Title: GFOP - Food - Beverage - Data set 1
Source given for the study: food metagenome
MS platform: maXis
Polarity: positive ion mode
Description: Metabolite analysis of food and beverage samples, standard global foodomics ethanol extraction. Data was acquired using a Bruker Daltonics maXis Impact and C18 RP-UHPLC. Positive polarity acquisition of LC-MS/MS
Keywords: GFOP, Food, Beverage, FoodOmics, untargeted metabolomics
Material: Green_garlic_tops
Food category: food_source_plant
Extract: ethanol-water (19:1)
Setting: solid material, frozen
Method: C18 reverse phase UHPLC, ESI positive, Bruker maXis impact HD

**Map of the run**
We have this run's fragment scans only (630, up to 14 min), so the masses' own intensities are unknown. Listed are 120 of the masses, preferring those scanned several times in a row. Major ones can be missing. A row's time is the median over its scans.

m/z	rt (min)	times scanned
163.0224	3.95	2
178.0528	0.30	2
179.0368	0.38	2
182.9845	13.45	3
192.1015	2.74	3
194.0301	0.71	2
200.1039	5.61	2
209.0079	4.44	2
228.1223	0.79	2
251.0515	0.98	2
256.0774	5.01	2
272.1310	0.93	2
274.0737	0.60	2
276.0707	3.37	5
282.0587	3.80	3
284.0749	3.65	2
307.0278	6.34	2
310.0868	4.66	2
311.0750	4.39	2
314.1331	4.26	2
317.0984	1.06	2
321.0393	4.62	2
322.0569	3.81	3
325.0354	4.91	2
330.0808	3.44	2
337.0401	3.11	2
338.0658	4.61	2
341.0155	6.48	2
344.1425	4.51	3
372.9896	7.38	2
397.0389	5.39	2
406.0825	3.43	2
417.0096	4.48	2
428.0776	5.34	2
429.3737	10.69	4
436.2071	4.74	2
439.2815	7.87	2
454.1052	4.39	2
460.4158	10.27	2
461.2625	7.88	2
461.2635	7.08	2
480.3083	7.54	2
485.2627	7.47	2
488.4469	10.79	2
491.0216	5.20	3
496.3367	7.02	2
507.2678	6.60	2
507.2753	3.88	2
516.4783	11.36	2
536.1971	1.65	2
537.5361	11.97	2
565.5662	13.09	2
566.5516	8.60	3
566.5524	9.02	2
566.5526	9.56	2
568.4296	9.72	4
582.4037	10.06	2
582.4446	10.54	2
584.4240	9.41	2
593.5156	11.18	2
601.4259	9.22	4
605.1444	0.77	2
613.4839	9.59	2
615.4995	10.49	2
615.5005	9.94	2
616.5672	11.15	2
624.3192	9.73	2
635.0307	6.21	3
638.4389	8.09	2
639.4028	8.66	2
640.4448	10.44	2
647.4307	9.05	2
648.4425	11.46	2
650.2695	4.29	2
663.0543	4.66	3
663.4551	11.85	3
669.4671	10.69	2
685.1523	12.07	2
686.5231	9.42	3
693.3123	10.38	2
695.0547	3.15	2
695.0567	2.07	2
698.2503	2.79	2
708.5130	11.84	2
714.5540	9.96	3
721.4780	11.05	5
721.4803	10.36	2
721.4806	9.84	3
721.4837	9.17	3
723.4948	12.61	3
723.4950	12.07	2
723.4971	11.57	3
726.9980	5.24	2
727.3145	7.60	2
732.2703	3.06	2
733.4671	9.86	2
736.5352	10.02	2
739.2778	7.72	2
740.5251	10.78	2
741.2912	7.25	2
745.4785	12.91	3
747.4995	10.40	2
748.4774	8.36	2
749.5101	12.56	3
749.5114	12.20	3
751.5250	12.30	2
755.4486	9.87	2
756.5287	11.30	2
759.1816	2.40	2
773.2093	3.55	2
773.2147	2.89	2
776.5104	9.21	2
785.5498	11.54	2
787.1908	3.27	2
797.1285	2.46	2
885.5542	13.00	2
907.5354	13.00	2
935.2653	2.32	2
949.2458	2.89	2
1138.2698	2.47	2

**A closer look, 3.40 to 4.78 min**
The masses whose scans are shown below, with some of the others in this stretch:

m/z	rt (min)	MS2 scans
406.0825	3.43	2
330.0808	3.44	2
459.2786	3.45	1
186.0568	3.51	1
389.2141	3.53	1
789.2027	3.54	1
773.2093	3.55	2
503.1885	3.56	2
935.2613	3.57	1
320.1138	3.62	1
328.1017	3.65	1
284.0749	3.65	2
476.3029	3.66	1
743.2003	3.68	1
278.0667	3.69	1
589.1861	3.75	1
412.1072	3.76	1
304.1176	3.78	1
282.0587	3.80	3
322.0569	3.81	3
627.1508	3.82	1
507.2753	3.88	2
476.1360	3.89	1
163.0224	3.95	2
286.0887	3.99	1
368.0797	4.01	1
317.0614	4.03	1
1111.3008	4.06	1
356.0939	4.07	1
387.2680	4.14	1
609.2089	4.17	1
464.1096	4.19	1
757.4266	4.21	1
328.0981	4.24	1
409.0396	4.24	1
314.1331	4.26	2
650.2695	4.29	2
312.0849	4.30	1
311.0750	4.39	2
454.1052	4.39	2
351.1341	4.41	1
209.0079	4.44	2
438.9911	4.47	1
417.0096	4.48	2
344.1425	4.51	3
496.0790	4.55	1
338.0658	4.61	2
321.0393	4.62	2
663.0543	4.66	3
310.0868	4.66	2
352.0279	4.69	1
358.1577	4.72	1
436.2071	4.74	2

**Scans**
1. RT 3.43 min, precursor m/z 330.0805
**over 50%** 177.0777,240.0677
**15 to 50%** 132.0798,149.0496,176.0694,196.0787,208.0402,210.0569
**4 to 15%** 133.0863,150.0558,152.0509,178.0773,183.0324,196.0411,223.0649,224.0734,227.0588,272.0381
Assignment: Ranked ion formulas (unconfirmed): C17H16NO4S+ 0.29; C14H20NO4S2+ 0.11. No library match.

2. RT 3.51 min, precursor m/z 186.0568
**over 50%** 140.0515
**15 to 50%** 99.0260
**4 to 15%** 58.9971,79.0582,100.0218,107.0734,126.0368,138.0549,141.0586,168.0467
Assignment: Likely formula C8H11NO2S ([M+H]+, ion C8H12NO2S+).
Peaks: 168.0467: C8H10NOS+; 140.0515: C7H10NS+; 138.0549: C7H8NO2+; 126.0368: C6H8NS+; 100.0218: C4H6NS+; 99.0260: C5H7S+

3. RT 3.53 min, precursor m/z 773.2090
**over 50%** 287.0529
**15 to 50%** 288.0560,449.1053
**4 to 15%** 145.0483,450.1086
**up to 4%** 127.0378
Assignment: Composition C33H41O21+; not identified further. Class: Flavonoids.
Peaks: 449.1053: C21H21O11+; 287.0529: C15H11O6+; 145.0483: C6H9O4+

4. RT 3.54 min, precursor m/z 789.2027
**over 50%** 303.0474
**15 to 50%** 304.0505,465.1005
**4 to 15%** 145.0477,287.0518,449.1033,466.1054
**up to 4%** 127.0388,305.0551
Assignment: Composition C33H41O22+; not identified further. Class: Flavonoids.
Peaks: 465.1005: C21H21O12+; 449.1033: C21H21O11+; 303.0474: C15H11O7+; 145.0477: C6H9O4+

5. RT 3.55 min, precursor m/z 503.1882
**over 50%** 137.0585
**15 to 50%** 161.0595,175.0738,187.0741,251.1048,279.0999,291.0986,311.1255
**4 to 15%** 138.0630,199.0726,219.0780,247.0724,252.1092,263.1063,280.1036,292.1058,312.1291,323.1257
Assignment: [M+H-H2O]+ of C26H32O11; a weak lead is COc1cc(C2Oc3c(OC)cc(C=CCOC4OC(CO)C(O)C(O)C4O)cc3C2CO)ccc1O or something close to it.
Peaks: 323.1257: C20H19O4+; 311.1255: C19H19O4+; 291.0986: C19H15O3+; 279.0999: C18H15O3+; 263.1063: C18H15O2+; 251.1048: C17H15O2+; 247.0724: C17H11O2+; 219.0780: C16H11O+; 199.0726: C13H11O2+; 187.0741: C12H11O2+; 175.0738: C11H11O2+; 161.0595: C10H9O2+; 137.0585: C8H9O2+

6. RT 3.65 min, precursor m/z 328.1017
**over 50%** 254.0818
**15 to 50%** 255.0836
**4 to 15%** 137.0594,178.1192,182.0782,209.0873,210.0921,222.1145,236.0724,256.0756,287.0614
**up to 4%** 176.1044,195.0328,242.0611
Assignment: Ranked ion formulas (unconfirmed): C10H22N3O5S2+ 0.20. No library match.

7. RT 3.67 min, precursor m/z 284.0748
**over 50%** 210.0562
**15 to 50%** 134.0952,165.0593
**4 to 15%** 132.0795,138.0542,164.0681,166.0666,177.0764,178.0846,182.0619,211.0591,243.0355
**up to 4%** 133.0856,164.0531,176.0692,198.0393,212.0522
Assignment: Ranked ion formulas (unconfirmed): C13H18NO2S2+ 0.11. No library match.

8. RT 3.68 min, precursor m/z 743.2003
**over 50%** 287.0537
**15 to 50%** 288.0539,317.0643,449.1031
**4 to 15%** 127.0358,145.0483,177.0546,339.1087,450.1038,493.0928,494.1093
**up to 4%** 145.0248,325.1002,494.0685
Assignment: [M]+ of C32H39O20; a weak lead is Cyanidin-3-O-sambubioside-5-O-glucoside, OCC1OC(Oc2cc(O)cc3[o+]c(-c4ccc(O)c(O)c4)c(OC4OC(CO)C(O)C(O)C4OC4OCC(O)C(O)C4O)cc23)C(O)C(O)C1O or something close to it. Class: Flavonoids.
Peaks: 493.0928: C22H21O13+; 449.1031: C21H21O11+; 339.1087: C16H19O8+; 317.0643: C16H13O7+; 287.0537: C15H11O6+; 177.0546: C10H9O3+; 145.0483: C6H9O4+
Candidates for C32H39O20 [M]+, with the chance of each: Cyanidin-3-O-sambubioside-5-O-glucoside, OCC1OC(Oc2cc(O)cc3[o+]c(-c4ccc(O)c(O)c4)c(OC4OC(CO)C(O)C(O)C4OC4OCC(O)C(O)C4O)cc23)C(O)C(O)C1O: 10%; something else: 90%

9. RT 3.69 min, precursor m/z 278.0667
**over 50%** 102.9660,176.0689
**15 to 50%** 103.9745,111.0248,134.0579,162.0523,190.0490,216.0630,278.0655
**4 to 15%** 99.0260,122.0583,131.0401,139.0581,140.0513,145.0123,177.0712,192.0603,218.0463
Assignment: Ranked ion formulas (unconfirmed): C14H16NOS2+ 0.25. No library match.

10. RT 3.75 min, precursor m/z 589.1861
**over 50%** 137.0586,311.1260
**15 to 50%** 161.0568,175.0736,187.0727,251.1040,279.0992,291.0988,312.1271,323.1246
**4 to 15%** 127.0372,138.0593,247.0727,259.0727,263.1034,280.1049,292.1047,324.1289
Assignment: Composition C29H33O13+; not identified further.
Peaks: 323.1246: C20H19O4+; 311.1260: C19H19O4+; 291.0988: C19H15O3+; 279.0992: C18H15O3+; 263.1034: C18H15O2+; 259.0727: C18H11O2+; 251.1040: C17H15O2+; 247.0727: C17H11O2+; 187.0727: C12H11O2+; 175.0736: C11H11O2+; 137.0586: C8H9O2+; 127.0372: C6H7O3+

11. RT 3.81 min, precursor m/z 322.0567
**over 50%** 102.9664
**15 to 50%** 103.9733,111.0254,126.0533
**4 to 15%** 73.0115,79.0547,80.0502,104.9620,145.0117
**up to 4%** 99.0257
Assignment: Ranked ion formulas (unconfirmed): C15H16NO3S2+ 0.61. The first would be C15H15NO3S2 as [M+H]+. Under C15H16NO3S2+: assigned product ions: 126.0533 C6H8NO2+, 111.0254 C6H7S+, 104.9620 C2HO3S+, 102.9664 C3H3S2+, 80.0502 C5H6N+, 79.0547 C6H7+, 73.0115 C3H5S+. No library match.

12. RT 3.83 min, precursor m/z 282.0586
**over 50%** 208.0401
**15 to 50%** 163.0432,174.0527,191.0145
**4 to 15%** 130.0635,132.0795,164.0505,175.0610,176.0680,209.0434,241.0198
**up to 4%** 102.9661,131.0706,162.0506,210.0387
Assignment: Ranked ion formulas (unconfirmed): C16H12NO2S+ 0.37. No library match.

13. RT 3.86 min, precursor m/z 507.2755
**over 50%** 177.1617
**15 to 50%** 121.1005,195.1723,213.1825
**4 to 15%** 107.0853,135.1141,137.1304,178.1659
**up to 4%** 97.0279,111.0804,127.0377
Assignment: Composition C24H43O11+; not identified further. Class: Prenol lipids.
Peaks: 213.1825: C13H25O2+; 195.1723: C13H23O+; 177.1617: C13H21+; 137.1304: C10H17+; 121.1005: C9H13+; 107.0853: C8H11+

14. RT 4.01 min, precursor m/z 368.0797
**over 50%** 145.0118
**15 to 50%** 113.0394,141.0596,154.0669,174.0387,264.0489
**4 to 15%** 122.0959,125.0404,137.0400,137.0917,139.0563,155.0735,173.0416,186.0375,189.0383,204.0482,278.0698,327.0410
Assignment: Ranked ion formulas (unconfirmed): C16H18NO7S+ 0.43. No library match.

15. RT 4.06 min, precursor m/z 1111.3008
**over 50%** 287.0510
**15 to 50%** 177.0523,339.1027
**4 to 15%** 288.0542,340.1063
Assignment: COc1cc(C=CC(=O)OC2C(OC3C(Oc4c(-c5ccc(O)cc5)oc5cc(OC6OC(CO)C(OC7OC(CO)C(O)C(O)C7O)C(O)C6O)cc(O)c5c4=O)OC(CO)C(O)C3O)OC(CO)C(O)C2O)ccc1O or a close isomer (C49H58O29, [M+H]+). Class: Flavonoids.
Peaks: 177.0523: C10H9O3+

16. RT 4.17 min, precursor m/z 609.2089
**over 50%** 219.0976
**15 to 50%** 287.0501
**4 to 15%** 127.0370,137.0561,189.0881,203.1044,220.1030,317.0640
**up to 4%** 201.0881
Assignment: Ranked ion formulas (unconfirmed): C22H38N2NaO16+ 0.30. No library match.

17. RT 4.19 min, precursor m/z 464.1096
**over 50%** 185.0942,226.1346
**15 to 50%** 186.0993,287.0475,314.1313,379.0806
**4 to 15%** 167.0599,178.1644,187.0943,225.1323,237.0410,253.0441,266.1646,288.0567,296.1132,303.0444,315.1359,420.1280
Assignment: Ranked ion formulas (unconfirmed): C20H22N3O8S+ 0.14. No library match.

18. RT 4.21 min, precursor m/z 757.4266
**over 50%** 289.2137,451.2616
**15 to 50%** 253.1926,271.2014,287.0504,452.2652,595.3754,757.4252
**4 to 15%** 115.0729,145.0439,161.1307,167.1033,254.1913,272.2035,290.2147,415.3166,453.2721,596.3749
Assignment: Composition C39H65O14+; not identified further.

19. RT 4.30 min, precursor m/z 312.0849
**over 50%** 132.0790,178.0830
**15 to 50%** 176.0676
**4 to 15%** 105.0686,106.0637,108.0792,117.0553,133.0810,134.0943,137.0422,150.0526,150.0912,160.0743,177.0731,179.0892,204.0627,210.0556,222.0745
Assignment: Ranked ion formulas (unconfirmed): C15H13F3NO3+ 0.36. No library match.

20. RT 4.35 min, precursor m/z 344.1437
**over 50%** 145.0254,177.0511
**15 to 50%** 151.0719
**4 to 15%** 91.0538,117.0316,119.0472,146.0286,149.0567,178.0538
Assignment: Ranked ion formulas (unconfirmed): C14H22N3O7+ 0.11. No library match.

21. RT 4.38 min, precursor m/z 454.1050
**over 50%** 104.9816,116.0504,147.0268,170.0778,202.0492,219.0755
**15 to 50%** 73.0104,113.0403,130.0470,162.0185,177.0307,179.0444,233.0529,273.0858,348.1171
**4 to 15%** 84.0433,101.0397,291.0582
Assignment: Ranked ion formulas (unconfirmed): C22H20N3O6S+ 0.08. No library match.

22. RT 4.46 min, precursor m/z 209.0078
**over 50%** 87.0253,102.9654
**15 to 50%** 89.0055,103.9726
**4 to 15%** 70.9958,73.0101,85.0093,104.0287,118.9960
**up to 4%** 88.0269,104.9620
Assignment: Ranked ion formulas (unconfirmed): C10H9OS2+ 0.77. Under C10H9OS2+: peaks explained: 102.9654 C3H3S2+, 89.0055 C3H5OS+, 85.0093 C4H5S+, 73.0101 C3H5S+, 70.9958 C3H3S+. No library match.

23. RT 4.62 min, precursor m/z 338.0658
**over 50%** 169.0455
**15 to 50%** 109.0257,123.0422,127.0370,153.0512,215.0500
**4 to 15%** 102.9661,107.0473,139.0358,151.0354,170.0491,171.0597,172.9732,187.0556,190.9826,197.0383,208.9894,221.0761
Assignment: Ranked ion formulas (unconfirmed): C13H17NNaO6S+ 0.11. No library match.

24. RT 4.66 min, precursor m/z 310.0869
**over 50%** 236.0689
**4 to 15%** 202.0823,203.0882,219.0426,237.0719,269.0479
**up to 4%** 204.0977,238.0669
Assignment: Ranked ion formulas (unconfirmed): C18H16NO2S+ 0.10. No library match.

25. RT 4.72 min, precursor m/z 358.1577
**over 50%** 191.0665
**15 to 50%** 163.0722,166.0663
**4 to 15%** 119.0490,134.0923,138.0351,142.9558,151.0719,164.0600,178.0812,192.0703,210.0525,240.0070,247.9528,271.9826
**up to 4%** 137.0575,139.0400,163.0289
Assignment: Ranked ion formulas (unconfirmed): C19H24N3O2S+ 0.36. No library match.

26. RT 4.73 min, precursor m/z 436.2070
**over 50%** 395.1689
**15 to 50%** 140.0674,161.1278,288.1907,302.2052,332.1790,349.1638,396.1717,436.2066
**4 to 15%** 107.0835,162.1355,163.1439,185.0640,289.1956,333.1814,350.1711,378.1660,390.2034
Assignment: Neutral losses: CH2O2 to 390.2034. Ranked ion formulas (unconfirmed): C21H30N3O7+ 0.51. The first would be C21H29N3O7 as [M+H]+. Under C21H30N3O7+: assigned product ions: 390.2034 C20H28N3O5+, 378.1660 C18H24N3O6+, 350.1711 C17H24N3O5+, 349.1638 C19H25O6+, 332.1790 C14H26N3O6+, 288.1907 C13H26N3O4+, 185.0640 C5H13O7+, 163.1439 C7H19N2O2+, 161.1278 C7H17N2O2+, 107.0835 C8H11+. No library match.

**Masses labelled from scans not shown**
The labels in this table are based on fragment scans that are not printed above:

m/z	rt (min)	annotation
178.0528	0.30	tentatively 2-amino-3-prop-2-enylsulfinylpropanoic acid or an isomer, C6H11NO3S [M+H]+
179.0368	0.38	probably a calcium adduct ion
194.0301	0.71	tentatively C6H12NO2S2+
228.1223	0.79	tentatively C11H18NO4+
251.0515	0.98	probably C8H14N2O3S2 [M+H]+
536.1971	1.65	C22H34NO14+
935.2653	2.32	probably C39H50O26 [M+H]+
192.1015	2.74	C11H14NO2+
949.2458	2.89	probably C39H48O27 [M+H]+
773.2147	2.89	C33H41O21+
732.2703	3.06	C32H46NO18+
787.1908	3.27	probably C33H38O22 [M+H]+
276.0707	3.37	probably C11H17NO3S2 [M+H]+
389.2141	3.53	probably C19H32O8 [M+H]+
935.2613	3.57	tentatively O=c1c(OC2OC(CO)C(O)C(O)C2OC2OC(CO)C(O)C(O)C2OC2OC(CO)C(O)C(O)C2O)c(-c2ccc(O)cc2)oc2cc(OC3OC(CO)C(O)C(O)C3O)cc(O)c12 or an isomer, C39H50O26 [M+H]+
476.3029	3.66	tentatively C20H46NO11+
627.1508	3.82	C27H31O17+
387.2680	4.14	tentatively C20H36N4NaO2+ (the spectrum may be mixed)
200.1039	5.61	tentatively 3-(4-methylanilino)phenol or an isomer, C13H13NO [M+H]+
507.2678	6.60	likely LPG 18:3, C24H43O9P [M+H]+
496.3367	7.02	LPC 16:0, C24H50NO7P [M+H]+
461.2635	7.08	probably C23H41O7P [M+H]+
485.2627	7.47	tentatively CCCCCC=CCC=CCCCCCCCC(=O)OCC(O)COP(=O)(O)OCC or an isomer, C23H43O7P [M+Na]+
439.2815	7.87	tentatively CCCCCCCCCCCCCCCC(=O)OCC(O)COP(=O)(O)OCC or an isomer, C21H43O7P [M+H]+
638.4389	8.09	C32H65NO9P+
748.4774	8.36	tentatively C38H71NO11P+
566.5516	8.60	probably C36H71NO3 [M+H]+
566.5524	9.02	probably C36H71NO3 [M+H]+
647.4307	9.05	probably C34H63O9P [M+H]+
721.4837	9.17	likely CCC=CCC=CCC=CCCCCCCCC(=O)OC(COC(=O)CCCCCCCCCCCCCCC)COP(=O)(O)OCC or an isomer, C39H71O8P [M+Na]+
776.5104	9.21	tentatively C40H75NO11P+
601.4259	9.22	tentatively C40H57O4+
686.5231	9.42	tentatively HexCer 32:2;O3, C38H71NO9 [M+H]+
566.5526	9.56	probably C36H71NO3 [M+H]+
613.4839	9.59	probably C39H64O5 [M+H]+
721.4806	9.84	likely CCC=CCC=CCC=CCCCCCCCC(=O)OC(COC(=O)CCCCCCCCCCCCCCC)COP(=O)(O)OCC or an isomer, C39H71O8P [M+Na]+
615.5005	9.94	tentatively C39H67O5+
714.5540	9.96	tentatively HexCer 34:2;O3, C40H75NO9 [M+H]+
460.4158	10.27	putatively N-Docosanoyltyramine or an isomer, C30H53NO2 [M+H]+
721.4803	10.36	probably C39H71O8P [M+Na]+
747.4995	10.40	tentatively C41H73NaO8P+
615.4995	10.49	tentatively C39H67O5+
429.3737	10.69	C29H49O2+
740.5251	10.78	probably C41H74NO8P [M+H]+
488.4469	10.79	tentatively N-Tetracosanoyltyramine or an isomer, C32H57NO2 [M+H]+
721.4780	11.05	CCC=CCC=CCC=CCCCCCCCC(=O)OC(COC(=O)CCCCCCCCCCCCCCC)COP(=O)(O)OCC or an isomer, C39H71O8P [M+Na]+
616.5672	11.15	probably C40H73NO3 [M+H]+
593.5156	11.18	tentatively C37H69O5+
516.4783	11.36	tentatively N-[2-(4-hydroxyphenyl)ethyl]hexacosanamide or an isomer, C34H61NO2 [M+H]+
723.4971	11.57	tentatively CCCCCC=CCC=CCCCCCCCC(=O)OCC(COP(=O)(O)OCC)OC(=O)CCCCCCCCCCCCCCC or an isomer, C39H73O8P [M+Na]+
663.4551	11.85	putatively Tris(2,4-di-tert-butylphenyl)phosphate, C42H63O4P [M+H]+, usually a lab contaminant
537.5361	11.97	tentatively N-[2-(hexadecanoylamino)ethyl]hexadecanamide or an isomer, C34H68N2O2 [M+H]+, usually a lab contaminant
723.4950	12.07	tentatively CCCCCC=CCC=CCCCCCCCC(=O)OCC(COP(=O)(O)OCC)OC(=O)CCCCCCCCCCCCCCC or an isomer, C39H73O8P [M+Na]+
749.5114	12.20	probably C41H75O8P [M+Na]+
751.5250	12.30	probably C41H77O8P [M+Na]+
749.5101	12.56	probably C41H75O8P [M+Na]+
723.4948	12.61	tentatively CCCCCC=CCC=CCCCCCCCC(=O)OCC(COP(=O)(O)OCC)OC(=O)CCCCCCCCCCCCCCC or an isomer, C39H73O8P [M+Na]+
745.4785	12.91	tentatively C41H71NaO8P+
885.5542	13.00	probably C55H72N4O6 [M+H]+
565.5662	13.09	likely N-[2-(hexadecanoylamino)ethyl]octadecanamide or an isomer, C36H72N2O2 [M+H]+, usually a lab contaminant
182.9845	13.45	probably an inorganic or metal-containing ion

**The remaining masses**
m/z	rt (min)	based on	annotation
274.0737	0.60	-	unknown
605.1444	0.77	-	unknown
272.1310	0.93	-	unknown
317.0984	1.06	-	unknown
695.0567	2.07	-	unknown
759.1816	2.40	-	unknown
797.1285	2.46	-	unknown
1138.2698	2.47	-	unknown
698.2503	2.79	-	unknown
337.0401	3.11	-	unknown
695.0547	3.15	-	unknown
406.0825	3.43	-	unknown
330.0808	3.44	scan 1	unknown
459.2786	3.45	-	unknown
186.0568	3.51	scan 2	probably C8H11NO2S [M+H]+
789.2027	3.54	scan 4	C33H41O22+
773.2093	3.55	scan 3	C33H41O21+
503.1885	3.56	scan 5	tentatively COc1cc(C2Oc3c(OC)cc(C=CCOC4OC(CO)C(O)C(O)C4O)cc3C2CO)ccc1O or an isomer, C26H32O11 [M+H-H2O]+
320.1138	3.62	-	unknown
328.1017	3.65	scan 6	unknown
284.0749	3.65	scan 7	unknown
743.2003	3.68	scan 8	tentatively Cyanidin-3-O-sambubioside-5-O-glucoside or an isomer, C32H39O20 [M]+
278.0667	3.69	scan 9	unknown
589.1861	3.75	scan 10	C29H33O13+
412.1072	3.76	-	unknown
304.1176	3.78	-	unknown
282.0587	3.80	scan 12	unknown
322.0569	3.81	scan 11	unknown
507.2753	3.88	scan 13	C24H43O11+
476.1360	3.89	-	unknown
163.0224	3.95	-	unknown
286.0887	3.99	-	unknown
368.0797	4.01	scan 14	unknown
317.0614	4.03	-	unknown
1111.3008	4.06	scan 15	COc1cc(C=CC(=O)OC2C(OC3C(Oc4c(-c5ccc(O)cc5)oc5cc(OC6OC(CO)C(OC7OC(CO)C(O)C(O)C7O)C(O)C6O)cc(O)c5c4=O)OC(CO)C(O)C3O)OC(CO)C(O)C2O)ccc1O or an isomer, C49H58O29 [M+H]+
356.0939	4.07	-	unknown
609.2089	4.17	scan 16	unknown
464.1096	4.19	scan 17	unknown
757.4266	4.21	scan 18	probably C39H65O14+
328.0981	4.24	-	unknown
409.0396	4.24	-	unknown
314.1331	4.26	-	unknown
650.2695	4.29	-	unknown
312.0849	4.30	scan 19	unknown
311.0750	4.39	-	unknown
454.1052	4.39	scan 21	unknown
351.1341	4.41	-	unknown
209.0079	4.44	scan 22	unknown
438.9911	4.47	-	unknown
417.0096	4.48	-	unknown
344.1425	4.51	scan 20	unknown
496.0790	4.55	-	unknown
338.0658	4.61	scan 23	unknown
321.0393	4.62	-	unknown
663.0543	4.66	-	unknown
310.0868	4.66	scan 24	unknown
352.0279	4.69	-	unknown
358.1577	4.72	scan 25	unknown
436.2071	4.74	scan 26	unknown
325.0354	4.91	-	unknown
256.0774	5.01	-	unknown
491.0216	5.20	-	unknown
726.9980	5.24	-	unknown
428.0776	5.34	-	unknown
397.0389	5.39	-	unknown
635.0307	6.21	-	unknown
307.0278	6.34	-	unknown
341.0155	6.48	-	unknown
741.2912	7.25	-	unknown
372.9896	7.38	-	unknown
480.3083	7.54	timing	probably [M+NH4]+ of the molecule that gives 485.2627 (tentatively CCCCCC=CCC=CCCCCCCCC(=O)OCC(O)COP(=O)(O)OCC or an isomer)
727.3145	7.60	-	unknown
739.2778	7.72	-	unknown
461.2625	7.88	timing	probably [M+Na]+ of the molecule that gives 439.2815 (tentatively CCCCCCCCCCCCCCCC(=O)OCC(O)COP(=O)(O)OCC or an isomer)
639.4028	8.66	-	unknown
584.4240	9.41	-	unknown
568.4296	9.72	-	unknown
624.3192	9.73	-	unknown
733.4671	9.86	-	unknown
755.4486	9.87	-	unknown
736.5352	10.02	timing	probably [M+Na]+ of the molecule that gives 714.5540 (tentatively HexCer 34:2;O3)
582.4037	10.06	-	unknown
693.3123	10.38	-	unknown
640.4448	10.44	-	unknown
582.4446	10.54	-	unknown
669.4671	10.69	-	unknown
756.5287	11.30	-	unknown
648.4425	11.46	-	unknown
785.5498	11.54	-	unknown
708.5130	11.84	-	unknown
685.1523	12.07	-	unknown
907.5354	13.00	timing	probably [M+Na]+ of the molecule that gives 885.5542 (C55H72N4O6)

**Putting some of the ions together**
- At 7.47 min, 2 masses probably come from one molecule, tentatively CCCCCC=CCC=CCCCCCCCC(=O)OCC(O)COP(=O)(O)OCC or an isomer (C23H43O7P): 485.2627 [M+Na]+ and 480.3083 [M+NH4]+.
- At 7.87 min, 2 masses probably come from one molecule, tentatively CCCCCCCCCCCCCCCC(=O)OCC(O)COP(=O)(O)OCC or an isomer (C21H43O7P): 439.2815 [M+H]+ and 461.2625 [M+Na]+.
- At 9.96 min, 2 masses probably come from one molecule, tentatively HexCer 34:2;O3 (C40H75NO9): 714.5540 [M+H]+ and 736.5352 [M+Na]+.
- At 13.00 min, 2 masses probably come from one molecule, C55H72N4O6: 885.5542 [M+H]+ and 907.5354 [M+Na]+.